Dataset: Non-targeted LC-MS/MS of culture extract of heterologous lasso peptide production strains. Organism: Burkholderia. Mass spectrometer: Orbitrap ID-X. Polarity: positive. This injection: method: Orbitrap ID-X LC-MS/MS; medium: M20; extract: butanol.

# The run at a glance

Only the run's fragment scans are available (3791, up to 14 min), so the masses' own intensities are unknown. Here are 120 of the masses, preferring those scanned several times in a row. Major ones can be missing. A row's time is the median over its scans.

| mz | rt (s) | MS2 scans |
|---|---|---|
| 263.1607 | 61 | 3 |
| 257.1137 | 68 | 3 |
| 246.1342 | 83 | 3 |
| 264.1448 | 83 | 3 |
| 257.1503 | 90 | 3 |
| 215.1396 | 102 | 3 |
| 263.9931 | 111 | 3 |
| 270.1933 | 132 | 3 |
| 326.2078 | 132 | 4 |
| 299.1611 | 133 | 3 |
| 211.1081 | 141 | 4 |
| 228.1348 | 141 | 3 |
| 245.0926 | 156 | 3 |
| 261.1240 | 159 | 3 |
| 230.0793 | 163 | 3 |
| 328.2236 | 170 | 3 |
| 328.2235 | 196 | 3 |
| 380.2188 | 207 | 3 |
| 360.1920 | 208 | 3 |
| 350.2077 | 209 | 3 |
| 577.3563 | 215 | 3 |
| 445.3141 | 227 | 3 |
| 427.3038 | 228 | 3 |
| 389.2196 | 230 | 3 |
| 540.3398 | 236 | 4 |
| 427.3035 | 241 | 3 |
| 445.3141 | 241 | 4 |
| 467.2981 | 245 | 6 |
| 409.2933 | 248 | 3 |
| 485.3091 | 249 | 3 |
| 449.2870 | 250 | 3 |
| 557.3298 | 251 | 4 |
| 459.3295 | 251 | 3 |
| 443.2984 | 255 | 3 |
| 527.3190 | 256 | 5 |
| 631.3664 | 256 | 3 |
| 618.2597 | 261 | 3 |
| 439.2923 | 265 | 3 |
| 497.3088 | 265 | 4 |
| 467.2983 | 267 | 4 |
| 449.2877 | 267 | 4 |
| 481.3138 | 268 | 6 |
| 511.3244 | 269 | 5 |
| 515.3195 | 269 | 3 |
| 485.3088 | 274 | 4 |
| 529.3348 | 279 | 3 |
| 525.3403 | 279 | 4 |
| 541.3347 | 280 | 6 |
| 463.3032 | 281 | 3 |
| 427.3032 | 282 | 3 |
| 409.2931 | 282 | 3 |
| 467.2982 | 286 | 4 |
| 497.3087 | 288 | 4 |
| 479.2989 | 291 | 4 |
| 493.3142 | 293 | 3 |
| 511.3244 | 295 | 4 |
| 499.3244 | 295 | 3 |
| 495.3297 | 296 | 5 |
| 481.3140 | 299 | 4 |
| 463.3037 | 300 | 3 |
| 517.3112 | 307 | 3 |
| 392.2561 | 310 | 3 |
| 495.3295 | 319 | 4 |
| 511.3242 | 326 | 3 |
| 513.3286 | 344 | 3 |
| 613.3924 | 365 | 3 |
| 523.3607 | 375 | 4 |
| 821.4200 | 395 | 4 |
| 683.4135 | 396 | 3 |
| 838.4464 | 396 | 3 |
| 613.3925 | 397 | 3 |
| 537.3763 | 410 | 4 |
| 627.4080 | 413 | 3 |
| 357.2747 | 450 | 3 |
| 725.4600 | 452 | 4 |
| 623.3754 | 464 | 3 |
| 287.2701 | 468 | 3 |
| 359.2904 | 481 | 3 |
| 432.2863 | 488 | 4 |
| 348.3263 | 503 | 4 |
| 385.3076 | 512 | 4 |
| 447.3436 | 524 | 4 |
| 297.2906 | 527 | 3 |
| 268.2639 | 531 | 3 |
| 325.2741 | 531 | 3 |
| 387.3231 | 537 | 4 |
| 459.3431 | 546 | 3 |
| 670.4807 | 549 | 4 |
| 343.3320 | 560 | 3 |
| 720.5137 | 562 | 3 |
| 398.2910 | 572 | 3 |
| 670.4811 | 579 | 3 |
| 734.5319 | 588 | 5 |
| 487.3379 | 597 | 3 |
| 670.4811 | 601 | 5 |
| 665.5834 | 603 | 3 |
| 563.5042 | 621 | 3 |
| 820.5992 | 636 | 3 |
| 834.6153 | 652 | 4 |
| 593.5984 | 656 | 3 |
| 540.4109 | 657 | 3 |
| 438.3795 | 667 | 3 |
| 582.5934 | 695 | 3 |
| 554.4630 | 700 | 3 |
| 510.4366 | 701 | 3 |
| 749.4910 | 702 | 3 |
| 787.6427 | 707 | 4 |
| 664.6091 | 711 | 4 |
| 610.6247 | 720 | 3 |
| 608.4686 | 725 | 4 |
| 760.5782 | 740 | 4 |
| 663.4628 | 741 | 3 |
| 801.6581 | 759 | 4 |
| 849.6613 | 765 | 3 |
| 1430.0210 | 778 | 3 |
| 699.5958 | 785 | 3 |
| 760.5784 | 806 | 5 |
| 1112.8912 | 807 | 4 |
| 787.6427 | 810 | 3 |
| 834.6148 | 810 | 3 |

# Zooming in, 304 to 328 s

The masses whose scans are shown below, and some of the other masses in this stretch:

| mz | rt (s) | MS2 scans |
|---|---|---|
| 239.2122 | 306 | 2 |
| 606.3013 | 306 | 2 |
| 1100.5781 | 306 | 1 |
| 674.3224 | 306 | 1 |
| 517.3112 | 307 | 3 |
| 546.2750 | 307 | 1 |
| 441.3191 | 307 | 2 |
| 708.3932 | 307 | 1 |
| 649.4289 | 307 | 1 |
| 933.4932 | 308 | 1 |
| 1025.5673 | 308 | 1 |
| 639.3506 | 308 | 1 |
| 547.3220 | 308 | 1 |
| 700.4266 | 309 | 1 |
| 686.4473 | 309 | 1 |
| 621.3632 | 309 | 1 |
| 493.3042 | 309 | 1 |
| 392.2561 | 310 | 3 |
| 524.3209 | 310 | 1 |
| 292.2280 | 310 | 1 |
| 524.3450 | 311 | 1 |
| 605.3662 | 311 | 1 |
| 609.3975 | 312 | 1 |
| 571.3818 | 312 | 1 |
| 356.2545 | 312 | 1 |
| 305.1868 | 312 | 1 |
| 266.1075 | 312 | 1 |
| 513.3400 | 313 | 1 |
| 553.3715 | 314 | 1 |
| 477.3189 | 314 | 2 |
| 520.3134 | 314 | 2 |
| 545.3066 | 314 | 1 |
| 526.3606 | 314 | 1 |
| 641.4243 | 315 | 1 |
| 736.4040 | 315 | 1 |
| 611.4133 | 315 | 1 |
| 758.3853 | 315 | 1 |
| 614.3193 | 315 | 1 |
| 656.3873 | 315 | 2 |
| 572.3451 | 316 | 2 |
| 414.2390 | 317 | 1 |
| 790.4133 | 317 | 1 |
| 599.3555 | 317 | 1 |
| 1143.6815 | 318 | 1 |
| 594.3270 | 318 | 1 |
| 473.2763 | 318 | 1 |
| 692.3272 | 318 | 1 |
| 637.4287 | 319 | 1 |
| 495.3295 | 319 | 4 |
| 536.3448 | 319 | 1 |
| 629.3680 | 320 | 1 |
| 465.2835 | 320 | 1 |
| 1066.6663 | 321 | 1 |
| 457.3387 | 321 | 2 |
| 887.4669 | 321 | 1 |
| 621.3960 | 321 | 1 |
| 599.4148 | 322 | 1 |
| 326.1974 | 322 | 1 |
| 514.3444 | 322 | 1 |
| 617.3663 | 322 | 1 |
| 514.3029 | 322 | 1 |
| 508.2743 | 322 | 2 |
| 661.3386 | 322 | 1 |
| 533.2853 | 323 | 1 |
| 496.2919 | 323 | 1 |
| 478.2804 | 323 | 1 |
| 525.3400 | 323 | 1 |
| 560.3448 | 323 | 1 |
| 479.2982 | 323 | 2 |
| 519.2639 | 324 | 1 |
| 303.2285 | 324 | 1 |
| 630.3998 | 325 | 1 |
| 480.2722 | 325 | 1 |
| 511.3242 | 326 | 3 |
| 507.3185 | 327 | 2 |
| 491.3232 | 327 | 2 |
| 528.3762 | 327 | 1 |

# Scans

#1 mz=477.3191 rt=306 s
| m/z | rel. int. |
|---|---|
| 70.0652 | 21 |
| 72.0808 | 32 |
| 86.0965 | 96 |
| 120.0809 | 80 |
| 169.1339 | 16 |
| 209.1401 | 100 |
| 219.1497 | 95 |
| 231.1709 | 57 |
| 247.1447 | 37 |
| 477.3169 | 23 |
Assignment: Tentative composition C24H41N6O4+. Likely class: Carboxylic acids and derivatives.
Annotated peaks:
- 477.3169 = precursor
- 247.1447 = C14H19N2O2+
- 231.1709 = C11H23N2O3+
- 219.1497 = C13H19N2O+
- 209.1401 = C10H17N4O+
- 169.1339 = C9H17N2O+
- 120.0809 = C8H10N+
- 86.0965 = C5H12N+
- 72.0808 = C4H10N+
- 70.0652 = C4H8N+

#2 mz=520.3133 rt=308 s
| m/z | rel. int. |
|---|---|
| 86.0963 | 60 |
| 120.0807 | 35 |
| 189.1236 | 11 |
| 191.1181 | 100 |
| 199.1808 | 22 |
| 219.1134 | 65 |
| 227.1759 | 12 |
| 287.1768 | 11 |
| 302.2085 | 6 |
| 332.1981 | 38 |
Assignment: Likely formula C26H41N5O6 ([M+H]+, ion C26H42N5O6+). Likely class: Polypeptides.
Annotated peaks:
- 227.1759 = C12H23N2O2+
- 219.1134 = C12H15N2O2+
- 199.1808 = C11H23N2O+
- 191.1181 = C11H15N2O+
- 189.1236 = C8H17N2O3+
- 120.0807 = C8H10N+
- 86.0963 = C5H12N+

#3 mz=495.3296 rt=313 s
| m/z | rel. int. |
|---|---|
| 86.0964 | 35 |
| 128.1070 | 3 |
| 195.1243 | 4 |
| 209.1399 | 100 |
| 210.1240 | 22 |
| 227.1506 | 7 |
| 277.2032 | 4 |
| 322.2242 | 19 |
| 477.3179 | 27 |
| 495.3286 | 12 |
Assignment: Tentative composition C24H43N6O5+. Likely class: Carboxylic acids and derivatives.
Annotated peaks:
- 495.3286 = precursor
- 477.3179 = C24H41N6O4+ loss of H2O
- 322.2242 = C16H28N5O2+
- 277.2032 = C15H25N4O+
- 227.1506 = C10H19N4O2+
- 210.1240 = C10H16N3O2+
- 209.1399 = C10H17N4O+
- 195.1243 = C9H15N4O+
- 86.0964 = C5H12N+

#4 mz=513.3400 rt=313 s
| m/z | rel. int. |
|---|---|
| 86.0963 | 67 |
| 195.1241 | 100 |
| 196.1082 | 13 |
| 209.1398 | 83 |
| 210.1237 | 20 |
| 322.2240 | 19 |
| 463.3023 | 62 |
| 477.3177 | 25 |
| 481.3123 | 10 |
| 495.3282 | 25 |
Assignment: Tentative composition C24H45N6O6+. Another ion of the same compound would help confirm this.
Annotated peaks:
- 495.3282 = C24H43N6O5+ loss of H2O
- 481.3123 = C23H41N6O5+ loss of CH4O
- 477.3177 = C24H41N6O4+ loss of 2 H2O
- 463.3023 = C23H39N6O4+
- 322.2240 = C16H28N5O2+
- 210.1237 = C10H16N3O2+
- 209.1398 = C10H17N4O+
- 196.1082 = C9H14N3O2+
- 195.1241 = C9H15N4O+
- 86.0963 = C5H12N+

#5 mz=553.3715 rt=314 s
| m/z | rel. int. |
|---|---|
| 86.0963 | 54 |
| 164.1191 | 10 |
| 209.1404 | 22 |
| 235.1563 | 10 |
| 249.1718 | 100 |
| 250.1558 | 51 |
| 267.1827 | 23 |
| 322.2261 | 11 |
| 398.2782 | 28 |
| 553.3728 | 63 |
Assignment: Tentative composition C27H49N6O6+. Another ion of the same compound would help confirm this.
Annotated peaks:
- 553.3728 = precursor
- 398.2782 = C21H38N2O5+•
- 322.2261 = C18H30N2O3+•
- 250.1558 = C13H20N3O2+
- 249.1718 = C13H21N4O+
- 235.1563 = C12H19N4O+
- 209.1404 = C10H17N4O+
- 164.1191 = C9H14N3+
- 86.0963 = C5H12N+

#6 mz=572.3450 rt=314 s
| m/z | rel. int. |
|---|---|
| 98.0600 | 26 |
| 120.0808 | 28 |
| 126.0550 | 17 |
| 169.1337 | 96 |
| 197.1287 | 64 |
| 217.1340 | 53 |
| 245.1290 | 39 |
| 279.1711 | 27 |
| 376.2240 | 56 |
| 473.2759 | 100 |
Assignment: [M+H]+ of C30H45N5O6; a weak lead is CC(C)CC(NC(=O)C(Cc1ccccc1)NC(=O)C1CCCN1C(=O)C1CCCN1C(=O)C(N)C(C)C)C(=O)O or something close to it. Likely class: Polypeptides.
Annotated peaks:
- 473.2759 = C25H37N4O5+ loss of C5H9NO
- 376.2240 = C20H30N3O4+
- 279.1711 = C15H23N2O3+
- 245.1290 = C14H17N2O2+
- 217.1340 = C13H17N2O+
- 197.1287 = C10H17N2O2+
- 169.1337 = C9H17N2O+
- 126.0550 = C6H8NO2+
- 120.0808 = C8H10N+
- 98.0600 = C5H8NO+

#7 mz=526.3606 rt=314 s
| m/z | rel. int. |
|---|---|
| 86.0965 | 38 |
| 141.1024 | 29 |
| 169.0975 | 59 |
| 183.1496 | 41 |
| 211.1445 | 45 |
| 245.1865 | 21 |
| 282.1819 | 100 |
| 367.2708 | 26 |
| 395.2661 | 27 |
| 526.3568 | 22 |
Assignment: Likely formula C26H47N5O6 ([M+H]+, ion C26H48N5O6+). Likely class: Polypeptides.
Structure candidates for C26H47N5O6 [M+H]+, most likely first:
- CC(C)CC(N)C(=O)N1CCCC1C(=O)NC(C)C(=O)NC(CC(C)C)C(=O)NC(CC(C)C)C(=O)O, p=0.13
- something else, p=0.87
Annotated peaks:
- 526.3568 = precursor
- 395.2661 = C20H35N4O4+
- 367.2708 = C19H35N4O3+
- 282.1819 = C14H24N3O3+
- 245.1865 = C12H25N2O3+
- 211.1445 = C11H19N2O2+
- 183.1496 = C10H19N2O+
- 169.0975 = C8H13N2O2+
- 141.1024 = C7H13N2O+
- 86.0965 = C5H12N+

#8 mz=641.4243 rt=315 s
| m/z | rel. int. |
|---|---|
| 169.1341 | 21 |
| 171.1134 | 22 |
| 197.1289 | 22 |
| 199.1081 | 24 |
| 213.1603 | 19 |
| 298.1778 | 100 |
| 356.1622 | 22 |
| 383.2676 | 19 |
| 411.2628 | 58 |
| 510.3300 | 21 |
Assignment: Tentative composition C31H57N6O8+.
Annotated peaks:
- 411.2628 = C22H37NO6+•
- 383.2676 = C21H37NO5+•
- 213.1603 = C11H21N2O2+
- 199.1081 = C9H15N2O3+
- 197.1289 = C10H17N2O2+
- 171.1134 = C8H15N2O2+
- 169.1341 = C9H17N2O+

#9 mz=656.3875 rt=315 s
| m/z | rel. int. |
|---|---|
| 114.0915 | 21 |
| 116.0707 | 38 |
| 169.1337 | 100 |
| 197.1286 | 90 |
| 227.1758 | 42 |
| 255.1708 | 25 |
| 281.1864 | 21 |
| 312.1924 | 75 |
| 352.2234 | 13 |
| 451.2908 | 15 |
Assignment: Small ions: 169.1337 C9H17N2O+, 116.0707 C5H10NO2+, 114.0915 C6H12NO+. Formula candidates: C31H54N5O10+ 0.16. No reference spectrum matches.

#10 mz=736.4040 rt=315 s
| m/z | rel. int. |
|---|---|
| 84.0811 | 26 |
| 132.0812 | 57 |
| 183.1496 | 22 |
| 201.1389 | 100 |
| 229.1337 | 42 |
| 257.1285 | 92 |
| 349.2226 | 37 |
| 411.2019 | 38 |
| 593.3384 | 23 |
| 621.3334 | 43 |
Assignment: Tentative composition C38H54N7O8+.
Annotated peaks:
- 621.3334 = C37H43N5O4+•
- 593.3384 = C36H43N5O3+•
- 257.1285 = C15H17N2O2+
- 229.1337 = C14H17N2O+
- 201.1389 = C13H17N2+
- 183.1496 = C10H19N2O+
- 132.0812 = C9H10N+
- 84.0811 = C5H10N+

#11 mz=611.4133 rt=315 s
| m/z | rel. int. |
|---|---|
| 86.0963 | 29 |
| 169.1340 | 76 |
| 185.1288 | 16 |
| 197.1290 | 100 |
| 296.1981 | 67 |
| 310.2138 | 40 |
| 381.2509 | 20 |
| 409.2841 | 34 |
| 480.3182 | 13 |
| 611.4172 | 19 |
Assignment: Likely formula C30H54N6O7 ([M+H]+, ion C30H55N6O7+). Likely class: Polypeptides.
Annotated peaks:
- 611.4172 = precursor
- 480.3182 = C24H42N5O5+
- 409.2841 = C23H39NO5+•
- 197.1290 = C10H17N2O2+
- 185.1288 = C9H17N2O2+
- 169.1340 = C9H17N2O+
- 86.0963 = C5H12N+

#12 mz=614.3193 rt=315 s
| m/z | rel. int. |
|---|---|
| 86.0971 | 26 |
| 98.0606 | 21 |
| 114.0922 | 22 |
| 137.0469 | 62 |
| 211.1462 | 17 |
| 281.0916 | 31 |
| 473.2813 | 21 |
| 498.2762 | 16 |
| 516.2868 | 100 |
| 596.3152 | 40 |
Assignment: Small ions: 98.0606 C5H8NO+, 86.0971 C5H12N+. Often a marker: 86.0971 (leucine or isoleucine immonium); isomers are possible. Formula: undetermined. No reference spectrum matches.

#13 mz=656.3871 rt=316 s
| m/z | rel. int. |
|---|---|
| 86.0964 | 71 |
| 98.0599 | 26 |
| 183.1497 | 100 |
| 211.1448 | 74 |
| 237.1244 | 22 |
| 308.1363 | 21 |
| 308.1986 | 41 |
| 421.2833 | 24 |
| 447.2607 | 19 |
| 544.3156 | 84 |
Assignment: Small ions: 98.0599 C5H8NO+, 86.0964 C5H12N+. Often a marker: 86.0964 (leucine or isoleucine immonium); isomers are possible. Formula: undetermined. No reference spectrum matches.

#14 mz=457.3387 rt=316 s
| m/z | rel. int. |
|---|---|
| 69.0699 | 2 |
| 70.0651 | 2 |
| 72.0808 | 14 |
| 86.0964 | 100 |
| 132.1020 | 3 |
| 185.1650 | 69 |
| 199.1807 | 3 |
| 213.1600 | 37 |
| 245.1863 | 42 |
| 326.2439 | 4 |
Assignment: Likely formula C23H44N4O5 ([M+H]+, ion C23H45N4O5+).
Annotated peaks:
- 326.2439 = C17H32N3O3+
- 245.1863 = C12H25N2O3+
- 213.1600 = C11H21N2O2+
- 185.1650 = C10H21N2O+
- 86.0964 = C5H12N+
- 72.0808 = C4H10N+

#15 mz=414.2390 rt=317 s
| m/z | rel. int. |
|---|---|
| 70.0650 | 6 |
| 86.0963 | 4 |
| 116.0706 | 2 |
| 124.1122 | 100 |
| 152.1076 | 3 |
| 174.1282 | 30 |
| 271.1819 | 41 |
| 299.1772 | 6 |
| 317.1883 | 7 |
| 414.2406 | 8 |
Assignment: [M+Na]+ of C21H33N3O4; a weak lead is Phe-Leu-Ile, CCC(C)C(NC(=O)C(CC(C)C)NC(=O)C(N)Cc1ccccc1)C(=O)O or something close to it. Likely class: Polypeptides. Another ion of the same compound would help confirm this.
Annotated peaks:
- 414.2406 = precursor
- 174.1282 = C12H16N+
- 124.1122 = C8H14N+
- 86.0963 = C5H12N+
- 70.0650 = C4H8N+

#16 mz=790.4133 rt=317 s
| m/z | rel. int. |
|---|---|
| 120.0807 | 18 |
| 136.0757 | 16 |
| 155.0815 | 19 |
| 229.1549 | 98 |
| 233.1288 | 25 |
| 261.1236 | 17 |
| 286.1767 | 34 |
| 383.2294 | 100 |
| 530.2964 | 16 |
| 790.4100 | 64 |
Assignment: Likely CCC(C)C(NC(=O)C1CCCN1C(=O)CNC(=O)C1CCCN1C(=O)C(Cc1ccccc1)NC(=O)C1CCCN1C(=O)C(N)Cc1ccc(O)cc1)C(=O)O or a close isomer (C41H55N7O9, [M+H]+).
Annotated peaks:
- 790.4100 = precursor
- 530.2964 = C27H40N5O6+
- 383.2294 = C18H31N4O5+
- 261.1236 = C14H17N2O3+
- 233.1288 = C13H17N2O2+
- 229.1549 = C11H21N2O3+
- 155.0815 = C7H11N2O2+
- 136.0757 = C8H10NO+
- 120.0807 = C8H10N+

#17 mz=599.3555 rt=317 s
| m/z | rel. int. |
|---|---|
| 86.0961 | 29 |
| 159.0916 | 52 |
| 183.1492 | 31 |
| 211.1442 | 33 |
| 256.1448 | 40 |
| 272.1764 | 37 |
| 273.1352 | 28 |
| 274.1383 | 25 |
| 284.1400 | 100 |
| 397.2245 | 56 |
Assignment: Likely formula C31H46N6O6 ([M+H]+, ion C31H47N6O6+). Likely class: Polypeptides.
Annotated peaks:
- 397.2245 = C22H29N4O3+
- 284.1400 = C16H18N3O2+
- 274.1383 = C9H18N6O4+•
- 273.1352 = C14H17N4O2+
- 272.1764 = C16H22N3O+
- 256.1448 = C15H18N3O+
- 211.1442 = C11H19N2O2+
- 183.1492 = C10H19N2O+
- 159.0916 = C10H11N2+
- 86.0961 = C5H12N+

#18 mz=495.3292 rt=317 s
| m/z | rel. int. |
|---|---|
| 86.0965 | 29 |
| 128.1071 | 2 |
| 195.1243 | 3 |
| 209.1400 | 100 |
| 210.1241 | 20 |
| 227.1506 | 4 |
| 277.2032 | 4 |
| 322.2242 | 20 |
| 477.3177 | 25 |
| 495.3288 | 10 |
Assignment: Tentative composition C24H43N6O5+. Likely class: Carboxylic acids and derivatives.
Annotated peaks:
- 495.3288 = precursor
- 477.3177 = C24H41N6O4+ loss of H2O
- 322.2242 = C16H28N5O2+
- 210.1241 = C10H16N3O2+
- 209.1400 = C10H17N4O+
- 86.0965 = C5H12N+

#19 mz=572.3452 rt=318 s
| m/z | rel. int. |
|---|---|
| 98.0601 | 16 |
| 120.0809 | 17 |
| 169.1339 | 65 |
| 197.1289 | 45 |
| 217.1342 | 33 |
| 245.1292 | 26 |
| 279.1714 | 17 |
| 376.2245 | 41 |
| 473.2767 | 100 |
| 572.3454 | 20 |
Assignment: [M+H]+ of C30H45N5O6; a weak lead is CC(C)CC(NC(=O)C(Cc1ccccc1)NC(=O)C1CCCN1C(=O)C1CCCN1C(=O)C(N)C(C)C)C(=O)O or something close to it. Likely class: Polypeptides.
Annotated peaks:
- 572.3454 = precursor
- 473.2767 = C25H37N4O5+ loss of C5H9NO
- 279.1714 = C15H23N2O3+
- 245.1292 = C14H17N2O2+
- 217.1342 = C13H17N2O+
- 197.1289 = C10H17N2O2+
- 169.1339 = C9H17N2O+
- 120.0809 = C8H10N+
- 98.0601 = C5H8NO+

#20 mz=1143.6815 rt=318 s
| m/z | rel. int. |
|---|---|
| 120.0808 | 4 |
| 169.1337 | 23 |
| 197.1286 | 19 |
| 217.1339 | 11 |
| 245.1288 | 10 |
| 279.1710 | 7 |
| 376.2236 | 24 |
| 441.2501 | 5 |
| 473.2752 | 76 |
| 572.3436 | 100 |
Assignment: Elutes with scan 6, and the two masses fit one molecule, C30H45N5O6, as [M+H]+ there and [2M+H]+ here. The ion is then C60H91N10O12+.
Annotated peaks:
- 279.1710 = C15H23N2O3+
- 245.1288 = C14H17N2O2+
- 217.1339 = C13H17N2O+
- 197.1286 = C10H17N2O2+
- 169.1337 = C9H17N2O+
- 120.0808 = C8H10N+

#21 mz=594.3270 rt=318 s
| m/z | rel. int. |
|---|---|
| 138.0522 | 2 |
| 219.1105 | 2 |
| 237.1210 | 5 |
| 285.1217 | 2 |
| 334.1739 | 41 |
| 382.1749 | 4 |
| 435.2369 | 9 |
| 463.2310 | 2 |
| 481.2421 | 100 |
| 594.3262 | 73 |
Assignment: Elutes with scan 6, and the two masses fit one molecule, C30H45N5O6, as [M+H]+ there and [M+Na]+ here. [M+Na]+ of C30H45N5O6; a weak lead is CC(C)CC(NC(=O)C(Cc1ccccc1)NC(=O)C1CCCN1C(=O)C1CCCN1C(=O)C(N)C(C)C)C(=O)O or something close to it. Likely class: Polypeptides.
Structure candidates for C30H45N5O6 [M+Na]+, most likely first:
- CC(C)CC(NC(=O)C(Cc1ccccc1)NC(=O)C1CCCN1C(=O)C1CCCN1C(=O)C(N)C(C)C)C(=O)O, p=0.37
- CCC(C)C(NC(=O)C(Cc1ccccc1)NC(=O)C1CCCN1C(=O)C1CCCN1C(=O)C(N)C(C)C)C(=O)O (in silico), p=0.07
- something else, p=0.56
Annotated peaks:
- 594.3262 = precursor
- 481.2421 = C24H34N4NaO5+
- 435.2369 = C23H32N4NaO3+
- 334.1739 = C15H25N3NaO4+
- 237.1210 = C10H18N2NaO3+

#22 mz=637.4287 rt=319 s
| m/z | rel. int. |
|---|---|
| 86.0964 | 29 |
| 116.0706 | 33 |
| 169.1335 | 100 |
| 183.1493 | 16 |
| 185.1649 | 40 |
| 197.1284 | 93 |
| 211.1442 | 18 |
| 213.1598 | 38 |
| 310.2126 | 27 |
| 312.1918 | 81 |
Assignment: Likely formula C32H56N6O7 ([M+H]+, ion C32H57N6O7+). Likely class: Polypeptides.
Annotated peaks:
- 312.1918 = C15H26N3O4+
- 310.2126 = C16H28N3O3+
- 213.1598 = C11H21N2O2+
- 211.1442 = C11H19N2O2+
- 197.1284 = C10H17N2O2+
- 185.1649 = C10H21N2O+
- 183.1493 = C10H19N2O+
- 169.1335 = C9H17N2O+
- 116.0706 = C5H10NO2+
- 86.0964 = C5H12N+

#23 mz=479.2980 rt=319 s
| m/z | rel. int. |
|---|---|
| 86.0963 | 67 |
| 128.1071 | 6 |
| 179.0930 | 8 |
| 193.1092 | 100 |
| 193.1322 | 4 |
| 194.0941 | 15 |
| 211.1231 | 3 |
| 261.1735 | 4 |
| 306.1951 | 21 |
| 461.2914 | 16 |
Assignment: Small ions: 128.1071 C7H14NO+, 86.0963 C5H12N+. Often a marker: 86.0963 (leucine or isoleucine immonium); isomers are possible. Formula: undetermined. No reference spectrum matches.

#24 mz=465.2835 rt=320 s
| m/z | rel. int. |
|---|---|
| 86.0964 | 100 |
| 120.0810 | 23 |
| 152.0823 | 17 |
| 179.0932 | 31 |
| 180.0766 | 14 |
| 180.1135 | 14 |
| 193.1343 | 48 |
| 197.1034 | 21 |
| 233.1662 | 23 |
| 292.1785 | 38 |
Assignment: Small ions: 120.0810 C8H10N+, 86.0964 C5H12N+. Often a marker: 120.0810 (phenylalanine immonium), 86.0964 (leucine or isoleucine immonium); isomers are possible. Formula: undetermined. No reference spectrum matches.

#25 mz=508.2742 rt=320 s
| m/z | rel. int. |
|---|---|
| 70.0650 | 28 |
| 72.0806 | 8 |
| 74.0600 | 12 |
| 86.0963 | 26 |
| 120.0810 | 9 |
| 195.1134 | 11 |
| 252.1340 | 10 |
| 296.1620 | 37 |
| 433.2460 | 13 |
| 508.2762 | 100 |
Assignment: Small ions: 120.0810 C8H10N+, 86.0963 C5H12N+, 74.0600 C3H8NO+, 72.0806 C4H10N+, 70.0650 C4H8N+. Often a marker: 120.0810 (phenylalanine immonium), 86.0963 (leucine or isoleucine immonium), 70.0650 (proline immonium); isomers are possible. Formula: undetermined. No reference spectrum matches.

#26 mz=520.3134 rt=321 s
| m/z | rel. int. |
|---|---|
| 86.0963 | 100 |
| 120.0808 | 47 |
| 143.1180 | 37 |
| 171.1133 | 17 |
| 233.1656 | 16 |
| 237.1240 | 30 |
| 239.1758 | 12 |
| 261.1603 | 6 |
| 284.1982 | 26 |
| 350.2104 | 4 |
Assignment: Likely formula C26H41N5O6 ([M+H]+, ion C26H42N5O6+). Likely class: Polypeptides.
Annotated peaks:
- 350.2104 = C23H28NO2+
- 261.1603 = C15H21N2O2+
- 239.1758 = C13H23N2O2+
- 237.1240 = C12H17N2O3+
- 233.1656 = C14H21N2O+
- 171.1133 = C8H15N2O2+
- 143.1180 = C7H15N2O+
- 120.0808 = C8H10N+
- 86.0963 = C5H12N+

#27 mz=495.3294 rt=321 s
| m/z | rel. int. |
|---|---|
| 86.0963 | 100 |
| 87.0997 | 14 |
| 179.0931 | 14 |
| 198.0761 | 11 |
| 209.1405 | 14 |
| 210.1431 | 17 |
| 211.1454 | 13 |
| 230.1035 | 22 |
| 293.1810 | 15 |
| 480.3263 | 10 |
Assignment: Tentative composition C24H43N6O5+. This scan alone may not settle the call.
Annotated peaks:
- 293.1810 = C11H25N4O5+
- 230.1035 = C11H12N5O+
- 209.1405 = C10H17N4O+
- 198.0761 = C9H12NO4+
- 179.0931 = C8H11N4O+
- 86.0963 = C5H12N+

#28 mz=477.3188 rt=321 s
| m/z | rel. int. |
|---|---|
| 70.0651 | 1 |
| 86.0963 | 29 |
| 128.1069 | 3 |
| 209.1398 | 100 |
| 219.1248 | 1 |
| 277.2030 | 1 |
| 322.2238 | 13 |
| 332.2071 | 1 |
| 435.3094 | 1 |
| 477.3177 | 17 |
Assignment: Tentative composition C24H41N6O4+. Another ion of the same compound would help confirm this.
Annotated peaks:
- 477.3177 = precursor
- 322.2238 = C16H28N5O2+
- 209.1398 = C10H17N4O+
- 86.0963 = C5H12N+

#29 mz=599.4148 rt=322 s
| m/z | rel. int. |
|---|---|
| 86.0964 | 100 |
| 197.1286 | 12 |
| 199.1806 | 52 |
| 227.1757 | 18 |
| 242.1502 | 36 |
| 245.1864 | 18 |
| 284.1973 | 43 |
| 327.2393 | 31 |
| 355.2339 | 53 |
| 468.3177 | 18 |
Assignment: Small ions: 86.0964 C5H12N+. Often a marker: 86.0964 (leucine or isoleucine immonium); isomers are possible. Formula: undetermined. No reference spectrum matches.

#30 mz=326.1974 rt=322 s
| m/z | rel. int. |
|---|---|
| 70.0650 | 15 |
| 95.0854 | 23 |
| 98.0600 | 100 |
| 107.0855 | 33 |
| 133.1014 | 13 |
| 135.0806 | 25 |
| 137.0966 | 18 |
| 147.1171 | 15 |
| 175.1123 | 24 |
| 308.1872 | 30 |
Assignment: The ion is C17H28NO5+.
Annotated peaks:
- 175.1123 = C12H15O+
- 147.1171 = C11H15+
- 137.0966 = C9H13O+
- 135.0806 = C9H11O+
- 133.1014 = C10H13+
- 107.0855 = C8H11+
- 98.0600 = C5H8NO+
- 95.0854 = C7H11+
- 70.0650 = C4H8N+

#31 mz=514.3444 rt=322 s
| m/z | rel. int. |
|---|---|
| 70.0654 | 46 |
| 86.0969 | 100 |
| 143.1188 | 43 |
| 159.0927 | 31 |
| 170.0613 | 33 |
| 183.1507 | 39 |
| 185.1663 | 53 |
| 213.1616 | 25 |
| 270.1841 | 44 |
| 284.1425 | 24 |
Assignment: Small ions: 86.0969 C5H12N+, 70.0654 C4H8N+. Often a marker: 86.0969 (leucine or isoleucine immonium), 70.0654 (proline immonium); isomers are possible. Formula: undetermined. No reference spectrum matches.

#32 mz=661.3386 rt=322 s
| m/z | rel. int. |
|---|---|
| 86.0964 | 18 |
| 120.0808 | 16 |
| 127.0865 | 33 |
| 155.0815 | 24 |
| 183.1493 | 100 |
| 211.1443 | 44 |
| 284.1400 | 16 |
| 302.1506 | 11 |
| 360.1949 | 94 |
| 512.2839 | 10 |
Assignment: Likely formula C32H48N6O7S ([M+H]+, ion C32H49N6O7S+). Likely class: Polypeptides.
Structure candidates for C32H48N6O7S [M+H]+, most likely first:
- CSCCC(NC(=O)C(CC(C)C)NC(=O)C1CCCN1C(=O)C(Cc1ccccc1)NC(=O)C1CCCN1C(=O)CN)C(=O)O (in silico), p=0.16
- CCC(C)C(NC(=O)C1CCCN1C(=O)C(Cc1ccccc1)NC(=O)C1CCCN1C(=O)CN)C(=O)NC(CCSC)C(=O)O (in silico), p=0.05
- something else, p=0.79
Annotated peaks:
- 211.1443 = C11H19N2O2+
- 183.1493 = C10H19N2O+
- 155.0815 = C7H11N2O2+
- 127.0865 = C6H11N2O+
- 120.0808 = C8H10N+
- 86.0964 = C5H12N+

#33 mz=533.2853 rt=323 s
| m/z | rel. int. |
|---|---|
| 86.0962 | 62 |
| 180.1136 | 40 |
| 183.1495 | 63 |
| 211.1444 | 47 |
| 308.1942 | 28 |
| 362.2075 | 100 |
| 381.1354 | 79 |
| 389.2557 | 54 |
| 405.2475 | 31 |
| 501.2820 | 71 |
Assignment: Tentative composition C24H42KN6O5+. Another ion of the same compound would help confirm this.
Annotated peaks:
- 405.2475 = C16H38KN4O5+
- 362.2075 = C19H28N3O4+
- 308.1942 = C11H26N5O5+
- 211.1444 = C11H19N2O2+
- 183.1495 = C10H19N2O+
- 180.1136 = C9H14N3O+
- 86.0962 = C5H12N+

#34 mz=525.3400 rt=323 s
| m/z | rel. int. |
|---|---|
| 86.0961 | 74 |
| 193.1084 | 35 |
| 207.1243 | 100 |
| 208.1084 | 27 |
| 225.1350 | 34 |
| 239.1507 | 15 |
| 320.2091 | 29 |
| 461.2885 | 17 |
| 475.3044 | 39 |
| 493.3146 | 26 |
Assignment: Small ions: 86.0961 C5H12N+. Often a marker: 86.0961 (leucine or isoleucine immonium); isomers are possible. Formula: undetermined. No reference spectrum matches.

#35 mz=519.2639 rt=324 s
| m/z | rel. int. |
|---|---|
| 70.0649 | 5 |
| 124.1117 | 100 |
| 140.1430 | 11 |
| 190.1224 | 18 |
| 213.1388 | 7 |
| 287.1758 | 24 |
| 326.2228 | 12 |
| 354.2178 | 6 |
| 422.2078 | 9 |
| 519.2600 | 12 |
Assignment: Small ions: 140.1430 C9H18N+, 124.1117 C8H14N+, 70.0649 C4H8N+. Formula: undetermined. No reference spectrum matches.

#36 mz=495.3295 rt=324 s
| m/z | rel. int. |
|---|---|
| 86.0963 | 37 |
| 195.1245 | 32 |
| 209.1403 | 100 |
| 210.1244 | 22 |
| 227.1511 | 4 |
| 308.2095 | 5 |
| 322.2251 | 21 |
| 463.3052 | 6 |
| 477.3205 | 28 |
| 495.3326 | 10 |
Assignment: Tentative composition C24H43N6O5+. Likely class: Carboxylic acids and derivatives.
Annotated peaks:
- 495.3326 = precursor
- 477.3205 = C24H41N6O4+ loss of H2O
- 210.1244 = C10H16N3O2+
- 209.1403 = C10H17N4O+
- 195.1245 = C9H15N4O+
- 86.0963 = C5H12N+

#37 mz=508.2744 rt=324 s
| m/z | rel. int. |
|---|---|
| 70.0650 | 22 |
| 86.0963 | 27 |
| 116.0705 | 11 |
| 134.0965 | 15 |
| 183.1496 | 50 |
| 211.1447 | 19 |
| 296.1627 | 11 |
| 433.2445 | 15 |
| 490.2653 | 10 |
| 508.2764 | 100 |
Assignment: Small ions: 134.0965 C9H12N+, 116.0705 C5H10NO2+, 86.0963 C5H12N+, 70.0650 C4H8N+. Often a marker: 86.0963 (leucine or isoleucine immonium), 70.0650 (proline immonium); isomers are possible. Formula: undetermined. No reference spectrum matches.

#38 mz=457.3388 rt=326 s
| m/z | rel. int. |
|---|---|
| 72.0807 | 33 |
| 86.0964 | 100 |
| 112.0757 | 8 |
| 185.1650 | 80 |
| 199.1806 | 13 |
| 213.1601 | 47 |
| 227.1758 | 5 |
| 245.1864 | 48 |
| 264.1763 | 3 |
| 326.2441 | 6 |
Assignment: Likely formula C23H44N4O5 ([M+H]+, ion C23H45N4O5+).
Annotated peaks:
- 326.2441 = C17H32N3O3+
- 245.1864 = C12H25N2O3+
- 227.1758 = C12H23N2O2+
- 213.1601 = C11H21N2O2+
- 199.1806 = C11H23N2O+
- 185.1650 = C10H21N2O+
- 112.0757 = C6H10NO+
- 86.0964 = C5H12N+
- 72.0807 = C4H10N+

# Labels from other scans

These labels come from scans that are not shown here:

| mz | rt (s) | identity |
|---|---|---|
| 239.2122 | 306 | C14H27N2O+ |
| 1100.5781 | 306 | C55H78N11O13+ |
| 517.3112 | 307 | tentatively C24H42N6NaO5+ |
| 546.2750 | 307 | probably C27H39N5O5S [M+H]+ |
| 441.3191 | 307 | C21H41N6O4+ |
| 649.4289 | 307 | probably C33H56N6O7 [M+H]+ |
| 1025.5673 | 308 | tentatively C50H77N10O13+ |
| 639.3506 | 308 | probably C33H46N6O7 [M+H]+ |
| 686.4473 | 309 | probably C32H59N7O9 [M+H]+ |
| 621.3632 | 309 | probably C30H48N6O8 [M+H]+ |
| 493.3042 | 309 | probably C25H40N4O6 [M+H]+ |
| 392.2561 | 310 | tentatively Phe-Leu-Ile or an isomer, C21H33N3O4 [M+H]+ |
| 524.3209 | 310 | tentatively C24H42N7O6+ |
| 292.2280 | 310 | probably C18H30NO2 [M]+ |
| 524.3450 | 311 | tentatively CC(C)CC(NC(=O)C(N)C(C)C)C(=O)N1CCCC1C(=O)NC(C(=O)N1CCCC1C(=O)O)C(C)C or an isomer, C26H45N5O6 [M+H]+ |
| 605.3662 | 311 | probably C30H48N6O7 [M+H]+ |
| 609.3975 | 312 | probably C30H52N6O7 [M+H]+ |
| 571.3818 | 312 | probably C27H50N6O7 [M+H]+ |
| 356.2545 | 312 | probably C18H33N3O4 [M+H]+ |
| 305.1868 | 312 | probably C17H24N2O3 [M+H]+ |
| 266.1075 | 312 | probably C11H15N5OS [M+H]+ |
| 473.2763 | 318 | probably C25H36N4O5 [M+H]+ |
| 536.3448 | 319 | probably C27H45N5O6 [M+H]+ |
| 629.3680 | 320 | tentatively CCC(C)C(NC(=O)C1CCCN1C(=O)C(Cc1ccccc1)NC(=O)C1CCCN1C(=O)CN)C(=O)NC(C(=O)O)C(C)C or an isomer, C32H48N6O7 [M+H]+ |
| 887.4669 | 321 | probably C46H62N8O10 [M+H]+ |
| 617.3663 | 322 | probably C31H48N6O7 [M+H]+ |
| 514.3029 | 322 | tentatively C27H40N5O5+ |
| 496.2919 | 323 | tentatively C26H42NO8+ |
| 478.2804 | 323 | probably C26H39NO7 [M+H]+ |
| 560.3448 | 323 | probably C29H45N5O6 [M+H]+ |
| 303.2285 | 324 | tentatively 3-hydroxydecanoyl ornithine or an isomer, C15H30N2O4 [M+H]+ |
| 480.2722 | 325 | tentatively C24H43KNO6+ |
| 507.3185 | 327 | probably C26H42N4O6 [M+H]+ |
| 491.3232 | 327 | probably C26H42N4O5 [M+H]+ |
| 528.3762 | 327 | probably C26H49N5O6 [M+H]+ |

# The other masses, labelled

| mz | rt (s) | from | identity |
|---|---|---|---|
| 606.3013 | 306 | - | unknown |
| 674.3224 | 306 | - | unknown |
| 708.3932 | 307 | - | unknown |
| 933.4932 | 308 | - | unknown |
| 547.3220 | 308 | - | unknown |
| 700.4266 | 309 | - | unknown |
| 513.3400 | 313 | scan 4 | tentatively C24H45N6O6+ |
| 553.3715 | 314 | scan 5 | tentatively C27H49N6O6+ |
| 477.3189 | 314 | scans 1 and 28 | tentatively C24H41N6O4+ |
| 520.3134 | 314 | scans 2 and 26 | probably C26H41N5O6 [M+H]+ |
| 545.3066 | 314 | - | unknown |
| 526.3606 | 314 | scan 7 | probably C26H47N5O6 [M+H]+ |
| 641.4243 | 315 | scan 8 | tentatively C31H57N6O8+ |
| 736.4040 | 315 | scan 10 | tentatively C38H54N7O8+ |
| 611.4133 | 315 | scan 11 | probably C30H54N6O7 [M+H]+ |
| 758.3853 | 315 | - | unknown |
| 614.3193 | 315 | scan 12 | unknown |
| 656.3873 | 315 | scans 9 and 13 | unknown |
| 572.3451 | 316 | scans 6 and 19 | tentatively CC(C)CC(NC(=O)C(Cc1ccccc1)NC(=O)C1CCCN1C(=O)C1CCCN1C(=O)C(N)C(C)C)C(=O)O or an isomer, C30H45N5O6 [M+H]+ |
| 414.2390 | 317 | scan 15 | tentatively Phe-Leu-Ile or an isomer, C21H33N3O4 [M+Na]+ |
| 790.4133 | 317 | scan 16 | likely CCC(C)C(NC(=O)C1CCCN1C(=O)CNC(=O)C1CCCN1C(=O)C(Cc1ccccc1)NC(=O)C1CCCN1C(=O)C(N)Cc1ccc(O)cc1)C(=O)O or an isomer, C41H55N7O9 [M+H]+ |
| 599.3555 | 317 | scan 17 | probably C31H46N6O6 [M+H]+ |
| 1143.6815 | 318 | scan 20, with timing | probably [2M+H]+ of the molecule that gives 572.3451 (C30H45N5O6) |
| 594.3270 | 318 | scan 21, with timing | probably [M+Na]+ of the molecule that gives 572.3451 (C30H45N5O6) |
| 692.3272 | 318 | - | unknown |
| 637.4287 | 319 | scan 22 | probably C32H56N6O7 [M+H]+ |
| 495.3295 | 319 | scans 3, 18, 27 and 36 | tentatively C24H43N6O5+ |
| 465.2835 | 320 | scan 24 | unknown |
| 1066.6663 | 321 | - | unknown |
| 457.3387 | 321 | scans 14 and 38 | probably C23H44N4O5 [M+H]+ |
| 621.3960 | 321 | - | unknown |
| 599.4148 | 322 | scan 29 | unknown |
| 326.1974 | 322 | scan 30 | C17H28NO5+ |
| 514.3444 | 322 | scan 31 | unknown |
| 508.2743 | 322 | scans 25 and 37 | unknown |
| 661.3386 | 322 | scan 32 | probably C32H48N6O7S [M+H]+ |
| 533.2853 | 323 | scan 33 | tentatively C24H42KN6O5+ |
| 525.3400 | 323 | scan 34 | unknown |
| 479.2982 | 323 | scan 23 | unknown |
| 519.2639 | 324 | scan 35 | unknown |
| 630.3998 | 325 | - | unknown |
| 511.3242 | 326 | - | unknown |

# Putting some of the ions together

- At 316 s, 3 masses probably come from one molecule, tentatively CC(C)CC(NC(=O)C(Cc1ccccc1)NC(=O)C1CCCN1C(=O)C1CCCN1C(=O)C(N)C(C)C)C(=O)O or an isomer (C30H45N5O6): 572.3451 [M+H]+, 594.3270 [M+Na]+ and 1143.6815 [2M+H]+.